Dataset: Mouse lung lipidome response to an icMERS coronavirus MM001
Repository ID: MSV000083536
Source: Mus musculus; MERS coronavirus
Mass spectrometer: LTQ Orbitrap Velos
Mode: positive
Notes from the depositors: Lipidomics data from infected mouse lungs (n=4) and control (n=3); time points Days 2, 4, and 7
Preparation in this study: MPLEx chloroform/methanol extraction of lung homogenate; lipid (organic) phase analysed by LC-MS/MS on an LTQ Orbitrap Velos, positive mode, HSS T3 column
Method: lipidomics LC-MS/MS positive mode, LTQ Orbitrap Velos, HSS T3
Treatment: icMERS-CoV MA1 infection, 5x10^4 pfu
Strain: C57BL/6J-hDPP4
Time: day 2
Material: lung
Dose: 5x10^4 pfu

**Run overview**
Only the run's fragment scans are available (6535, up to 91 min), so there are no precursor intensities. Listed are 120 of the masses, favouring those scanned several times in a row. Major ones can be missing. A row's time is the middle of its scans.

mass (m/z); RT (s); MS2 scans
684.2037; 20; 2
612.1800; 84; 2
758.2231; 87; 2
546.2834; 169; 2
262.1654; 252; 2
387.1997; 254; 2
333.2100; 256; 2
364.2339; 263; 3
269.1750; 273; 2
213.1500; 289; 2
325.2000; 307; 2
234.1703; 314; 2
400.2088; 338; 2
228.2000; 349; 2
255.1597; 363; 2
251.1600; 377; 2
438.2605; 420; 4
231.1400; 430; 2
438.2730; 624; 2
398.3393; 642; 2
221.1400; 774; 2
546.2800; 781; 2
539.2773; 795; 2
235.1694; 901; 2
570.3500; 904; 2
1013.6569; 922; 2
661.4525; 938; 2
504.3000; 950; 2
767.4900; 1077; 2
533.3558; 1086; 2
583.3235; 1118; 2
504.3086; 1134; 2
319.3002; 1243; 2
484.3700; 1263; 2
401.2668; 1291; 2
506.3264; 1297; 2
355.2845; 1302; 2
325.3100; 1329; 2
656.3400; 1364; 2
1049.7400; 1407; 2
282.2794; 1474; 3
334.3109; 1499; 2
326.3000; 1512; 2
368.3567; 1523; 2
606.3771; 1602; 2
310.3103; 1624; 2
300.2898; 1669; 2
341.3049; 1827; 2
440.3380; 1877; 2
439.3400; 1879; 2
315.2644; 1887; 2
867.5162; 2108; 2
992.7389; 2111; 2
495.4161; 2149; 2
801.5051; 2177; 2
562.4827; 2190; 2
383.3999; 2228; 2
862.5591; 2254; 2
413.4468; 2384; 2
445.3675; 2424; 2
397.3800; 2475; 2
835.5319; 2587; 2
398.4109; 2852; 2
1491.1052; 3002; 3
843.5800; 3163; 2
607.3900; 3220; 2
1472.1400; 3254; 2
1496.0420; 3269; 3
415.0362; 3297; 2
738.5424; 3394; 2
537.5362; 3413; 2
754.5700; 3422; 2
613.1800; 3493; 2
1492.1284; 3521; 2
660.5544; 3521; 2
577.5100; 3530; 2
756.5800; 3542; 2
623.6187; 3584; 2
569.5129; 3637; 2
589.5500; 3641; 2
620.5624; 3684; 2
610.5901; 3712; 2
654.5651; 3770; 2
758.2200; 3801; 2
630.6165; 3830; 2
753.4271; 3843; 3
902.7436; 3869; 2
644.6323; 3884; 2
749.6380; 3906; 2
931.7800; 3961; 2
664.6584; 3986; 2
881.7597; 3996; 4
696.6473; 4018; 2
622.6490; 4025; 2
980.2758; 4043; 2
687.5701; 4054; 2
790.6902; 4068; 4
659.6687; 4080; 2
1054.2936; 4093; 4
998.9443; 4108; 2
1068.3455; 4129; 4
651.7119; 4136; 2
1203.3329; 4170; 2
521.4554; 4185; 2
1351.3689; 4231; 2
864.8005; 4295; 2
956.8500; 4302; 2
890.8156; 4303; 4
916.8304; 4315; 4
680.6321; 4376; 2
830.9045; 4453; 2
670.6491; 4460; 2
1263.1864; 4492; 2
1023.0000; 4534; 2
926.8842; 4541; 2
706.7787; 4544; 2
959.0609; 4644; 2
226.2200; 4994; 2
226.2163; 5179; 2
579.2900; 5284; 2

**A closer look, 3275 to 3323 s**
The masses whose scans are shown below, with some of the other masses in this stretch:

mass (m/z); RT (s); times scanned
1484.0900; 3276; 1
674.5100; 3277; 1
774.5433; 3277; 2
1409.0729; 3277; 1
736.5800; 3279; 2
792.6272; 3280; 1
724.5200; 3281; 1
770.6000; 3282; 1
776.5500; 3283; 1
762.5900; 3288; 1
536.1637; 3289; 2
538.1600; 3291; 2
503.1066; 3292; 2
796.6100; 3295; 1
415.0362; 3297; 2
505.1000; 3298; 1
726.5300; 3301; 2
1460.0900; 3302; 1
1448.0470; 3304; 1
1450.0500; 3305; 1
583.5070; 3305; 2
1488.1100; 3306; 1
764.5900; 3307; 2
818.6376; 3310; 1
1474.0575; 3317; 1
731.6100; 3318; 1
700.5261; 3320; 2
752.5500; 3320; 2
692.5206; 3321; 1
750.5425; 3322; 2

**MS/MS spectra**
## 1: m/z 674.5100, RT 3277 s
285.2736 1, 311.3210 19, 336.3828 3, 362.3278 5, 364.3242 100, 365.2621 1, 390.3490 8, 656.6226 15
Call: Best ion formula, uncertain: C37H73NO7P+. Confidence 0.57.
Annotated peaks:
362.3278 = C20H44NO4+
364.3242 = C23H42NO2+

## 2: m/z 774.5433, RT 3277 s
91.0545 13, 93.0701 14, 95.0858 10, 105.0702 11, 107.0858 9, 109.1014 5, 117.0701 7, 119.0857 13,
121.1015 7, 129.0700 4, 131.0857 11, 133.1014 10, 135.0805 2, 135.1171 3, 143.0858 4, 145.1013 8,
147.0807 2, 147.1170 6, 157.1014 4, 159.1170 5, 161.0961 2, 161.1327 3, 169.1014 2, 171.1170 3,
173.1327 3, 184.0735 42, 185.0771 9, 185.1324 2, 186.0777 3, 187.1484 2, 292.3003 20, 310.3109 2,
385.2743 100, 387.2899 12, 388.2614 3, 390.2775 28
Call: Ion formula C45H77NO7P+; adduct and structure open. Confidence 1.00.
Annotated peaks:
91.0545 = C7H7+
93.0701 = C7H9+
95.0858 = C7H11+
105.0702 = C8H9+
107.0858 = C8H11+
109.1014 = C8H13+
117.0701 = C9H9+
119.0857 = C9H11+
121.1015 = C9H13+
131.0857 = C10H11+
133.1014 = C10H13+
145.1013 = C11H13+
147.1170 = C11H15+
159.1170 = C12H15+
184.0735 = C5H15NO4P+
292.3003 = C20H38N+
387.2899 = C25H39O3+

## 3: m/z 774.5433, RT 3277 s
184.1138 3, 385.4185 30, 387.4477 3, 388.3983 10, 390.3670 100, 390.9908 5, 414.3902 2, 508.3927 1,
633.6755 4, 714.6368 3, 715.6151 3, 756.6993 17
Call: Ion formula C45H77NO7P+; adduct and structure open. A better scan would help confirm this. Some main peaks are unassigned, so the spectrum may be mixed.

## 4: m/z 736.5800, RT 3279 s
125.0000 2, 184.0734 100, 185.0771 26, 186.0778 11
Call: A weak lead: PC O-32:0;O, C40H82NO8P, [M+H]+. Confidence 0.83.
Annotated peaks:
184.0734 = C5H15NO4P+

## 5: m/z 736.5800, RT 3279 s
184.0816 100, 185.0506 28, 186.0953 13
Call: Best ion formula, uncertain: C40H83NO8P+. A better scan would help confirm this.

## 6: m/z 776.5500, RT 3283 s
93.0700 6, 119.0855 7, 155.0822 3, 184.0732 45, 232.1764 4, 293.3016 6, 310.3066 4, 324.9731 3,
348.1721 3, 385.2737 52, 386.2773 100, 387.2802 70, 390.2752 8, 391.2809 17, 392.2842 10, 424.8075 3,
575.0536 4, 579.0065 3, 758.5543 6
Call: Low-mass fragments fit 119.0855 C9H11+, 93.0700 C7H9+. Formula: undetermined. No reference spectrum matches.

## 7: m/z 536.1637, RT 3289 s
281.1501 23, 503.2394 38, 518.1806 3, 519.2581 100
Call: Likely siloxane background ion. A better scan would help confirm this. Confidence 0.93.

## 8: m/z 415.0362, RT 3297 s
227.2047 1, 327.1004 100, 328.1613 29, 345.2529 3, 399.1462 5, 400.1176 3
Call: Likely inorganic or metal-containing ion. A better scan would help confirm this. Confidence 0.78.

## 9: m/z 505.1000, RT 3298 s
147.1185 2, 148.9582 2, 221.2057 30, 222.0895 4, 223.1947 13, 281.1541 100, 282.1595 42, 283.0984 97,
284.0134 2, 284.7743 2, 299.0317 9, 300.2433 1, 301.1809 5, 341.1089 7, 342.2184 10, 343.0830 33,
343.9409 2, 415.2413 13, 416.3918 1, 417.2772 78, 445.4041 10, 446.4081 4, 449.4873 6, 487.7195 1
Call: Likely siloxane background ion. A better scan would help confirm this. Confidence 0.83.

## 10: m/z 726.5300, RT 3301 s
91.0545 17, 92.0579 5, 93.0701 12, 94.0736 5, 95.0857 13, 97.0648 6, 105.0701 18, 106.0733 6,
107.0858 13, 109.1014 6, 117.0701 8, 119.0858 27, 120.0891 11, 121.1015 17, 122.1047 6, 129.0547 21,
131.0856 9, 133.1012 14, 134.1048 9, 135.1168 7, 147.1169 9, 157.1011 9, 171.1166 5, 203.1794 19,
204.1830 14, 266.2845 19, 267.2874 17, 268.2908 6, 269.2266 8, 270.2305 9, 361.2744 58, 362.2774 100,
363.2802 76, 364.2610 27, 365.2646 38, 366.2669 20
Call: Low-mass fragments fit 157.1011 C12H13+, 147.1169 C11H15+, 135.1168 C10H15+, 133.1012 C10H13+, 131.0856 C10H11+, 121.1015 C9H13+, 119.0858 C9H11+, 117.0701 C9H9+, 109.1014 C8H13+, 107.0858 C8H11+, 105.0701 C8H9+, 95.0857 C7H11+, 93.0701 C7H9+, 91.0545 C7H7+. Formula: undetermined. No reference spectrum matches.

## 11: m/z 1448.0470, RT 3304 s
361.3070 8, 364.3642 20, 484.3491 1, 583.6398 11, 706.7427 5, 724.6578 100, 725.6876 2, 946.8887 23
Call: Best ion formula, uncertain: C82H149N2O14P2+. This ion alone may not settle the call. Some main peaks are unassigned, so the spectrum may be mixed.

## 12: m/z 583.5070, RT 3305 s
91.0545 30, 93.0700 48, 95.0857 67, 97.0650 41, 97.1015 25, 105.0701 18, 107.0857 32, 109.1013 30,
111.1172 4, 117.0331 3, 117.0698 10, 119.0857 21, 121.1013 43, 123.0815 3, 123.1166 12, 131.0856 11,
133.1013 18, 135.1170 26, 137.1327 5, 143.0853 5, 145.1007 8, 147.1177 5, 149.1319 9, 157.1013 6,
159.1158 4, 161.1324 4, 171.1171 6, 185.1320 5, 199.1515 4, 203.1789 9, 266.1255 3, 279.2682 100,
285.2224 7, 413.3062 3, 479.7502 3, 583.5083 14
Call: Best ion formula, uncertain: C39H67O3+. Confidence 0.51.
Annotated peaks:
91.0545 = C7H7+
93.0700 = C7H9+
95.0857 = C7H11+
97.0650 = C6H9O+
97.1015 = C7H13+
105.0701 = C8H9+
107.0857 = C8H11+
109.1013 = C8H13+
111.1172 = C8H15+
117.0698 = C9H9+
119.0857 = C9H11+
121.1013 = C9H13+
123.1166 = C9H15+
131.0856 = C10H11+
133.1013 = C10H13+
135.1170 = C10H15+
137.1327 = C10H17+
143.0853 = C11H11+
145.1007 = C11H13+
147.1177 = C11H15+
149.1319 = C11H17+
157.1013 = C12H13+
171.1171 = C13H15+
185.1320 = C14H17+
203.1789 = C15H23+
279.2682 = C19H35O+
285.2224 = C20H29O+
583.5083 = C39H67O3+ (precursor)

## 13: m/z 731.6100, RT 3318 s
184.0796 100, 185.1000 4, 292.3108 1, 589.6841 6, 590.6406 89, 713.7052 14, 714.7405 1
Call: Best ion formula, uncertain: C41H84N2O6P+. A better scan would help confirm this. Some main peaks are unassigned, so the spectrum may be mixed.

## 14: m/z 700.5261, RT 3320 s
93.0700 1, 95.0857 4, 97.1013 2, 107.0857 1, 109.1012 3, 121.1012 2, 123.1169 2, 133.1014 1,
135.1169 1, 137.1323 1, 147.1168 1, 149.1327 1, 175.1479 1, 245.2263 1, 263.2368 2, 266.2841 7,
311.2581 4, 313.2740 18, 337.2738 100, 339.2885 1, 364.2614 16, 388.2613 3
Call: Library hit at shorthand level: PE O-34:3 | C39H74NO7P | [M+H]+. (ether phosphatidylethanolamine).
Annotated peaks:
93.0700 = C7H9+
95.0857 = C7H11+
97.1013 = C7H13+
107.0857 = C8H11+
109.1012 = C8H13+
121.1012 = C9H13+
123.1169 = C9H15+
133.1014 = C10H13+
135.1169 = C10H15+
137.1323 = C10H17+
147.1168 = C11H15+
149.1327 = C11H17+
175.1479 = C13H19+
245.2263 = C18H29+
263.2368 = C18H31O+
266.2841 = C18H36N+
311.2581 = C19H35O3+
313.2740 = C19H37O3+
337.2738 = C21H37O3+
339.2885 = C21H39O3+
388.2613 = C20H39NO4P+

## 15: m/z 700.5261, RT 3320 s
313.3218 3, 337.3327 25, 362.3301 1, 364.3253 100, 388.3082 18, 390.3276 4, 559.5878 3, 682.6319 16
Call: Ion formula C39H75NO7P+; adduct and structure open. Confidence 0.97. Likely class: Glycerophospholipids. A better scan would help confirm this.

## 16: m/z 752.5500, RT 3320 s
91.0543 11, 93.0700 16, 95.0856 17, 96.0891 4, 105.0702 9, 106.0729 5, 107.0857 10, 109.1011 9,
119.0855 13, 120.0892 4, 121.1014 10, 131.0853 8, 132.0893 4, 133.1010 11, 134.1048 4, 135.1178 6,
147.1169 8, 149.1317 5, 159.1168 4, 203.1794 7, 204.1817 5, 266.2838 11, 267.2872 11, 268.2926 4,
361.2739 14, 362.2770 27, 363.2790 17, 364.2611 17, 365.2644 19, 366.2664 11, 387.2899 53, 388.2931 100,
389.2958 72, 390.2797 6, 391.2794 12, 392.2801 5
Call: Best ion formula, uncertain: C43H77NO7P+. What was isolated is the M+2 isotope of that ion. Confidence 0.69.

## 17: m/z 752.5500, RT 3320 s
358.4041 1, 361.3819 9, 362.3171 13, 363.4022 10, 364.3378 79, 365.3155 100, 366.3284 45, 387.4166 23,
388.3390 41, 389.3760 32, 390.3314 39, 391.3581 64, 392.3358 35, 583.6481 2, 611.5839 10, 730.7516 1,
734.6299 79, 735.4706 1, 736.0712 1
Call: Best ion formula, uncertain: C43H77NO7P+. What was isolated is the M+2 isotope of that ion. Confidence 0.74.

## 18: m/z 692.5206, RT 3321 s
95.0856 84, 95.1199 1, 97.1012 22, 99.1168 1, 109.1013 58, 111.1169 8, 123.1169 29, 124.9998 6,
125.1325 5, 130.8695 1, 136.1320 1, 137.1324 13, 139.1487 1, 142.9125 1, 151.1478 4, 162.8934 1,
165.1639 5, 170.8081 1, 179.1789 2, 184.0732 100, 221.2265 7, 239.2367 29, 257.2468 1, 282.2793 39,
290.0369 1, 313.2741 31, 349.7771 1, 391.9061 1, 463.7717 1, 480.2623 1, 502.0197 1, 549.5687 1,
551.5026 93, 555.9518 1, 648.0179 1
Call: Ion formula C37H75NO8P+; adduct and structure open. Confidence 1.00. Likely class: Glycerophospholipids.
Annotated peaks:
95.0856 = C7H11+
97.1012 = C7H13+
109.1013 = C8H13+
111.1169 = C8H15+
123.1169 = C9H15+
124.9998 = C2H6O4P+
125.1325 = C9H17+
137.1324 = C10H17+
165.1639 = C12H21+
184.0732 = C5H15NO4P+
221.2265 = C16H29+
239.2367 = C16H31O+
282.2793 = C18H36NO+
313.2741 = C19H37O3+
551.5026 = C35H67O4+

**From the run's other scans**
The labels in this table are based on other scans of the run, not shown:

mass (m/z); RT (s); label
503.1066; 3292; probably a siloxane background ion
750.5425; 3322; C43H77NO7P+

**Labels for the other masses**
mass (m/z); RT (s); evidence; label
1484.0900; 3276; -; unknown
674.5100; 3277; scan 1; tentatively C37H73NO7P+
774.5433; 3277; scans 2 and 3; C45H77NO7P+
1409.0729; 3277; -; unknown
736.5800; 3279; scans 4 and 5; tentatively PC O-32:0;O, C40H82NO8P [M+H]+
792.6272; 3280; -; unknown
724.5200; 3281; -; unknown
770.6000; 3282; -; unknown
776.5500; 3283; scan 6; unknown
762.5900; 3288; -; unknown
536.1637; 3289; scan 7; probably a siloxane background ion
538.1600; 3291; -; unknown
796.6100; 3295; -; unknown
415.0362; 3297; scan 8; probably an inorganic or metal-containing ion
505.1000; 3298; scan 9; probably a siloxane background ion
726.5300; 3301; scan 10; unknown
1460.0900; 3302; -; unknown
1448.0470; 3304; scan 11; tentatively C82H149N2O14P2+ (the spectrum may be mixed)
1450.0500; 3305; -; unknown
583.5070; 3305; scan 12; tentatively C39H67O3+
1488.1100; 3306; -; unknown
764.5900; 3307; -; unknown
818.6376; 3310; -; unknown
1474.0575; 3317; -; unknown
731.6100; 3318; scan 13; tentatively C41H84N2O6P+ (the spectrum may be mixed)
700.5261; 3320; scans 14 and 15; putatively PE O-34:3, C39H74NO7P [M+H]+
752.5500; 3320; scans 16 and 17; perhaps an isotope peak of C43H77NO7P+
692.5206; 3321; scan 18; C37H75NO8P+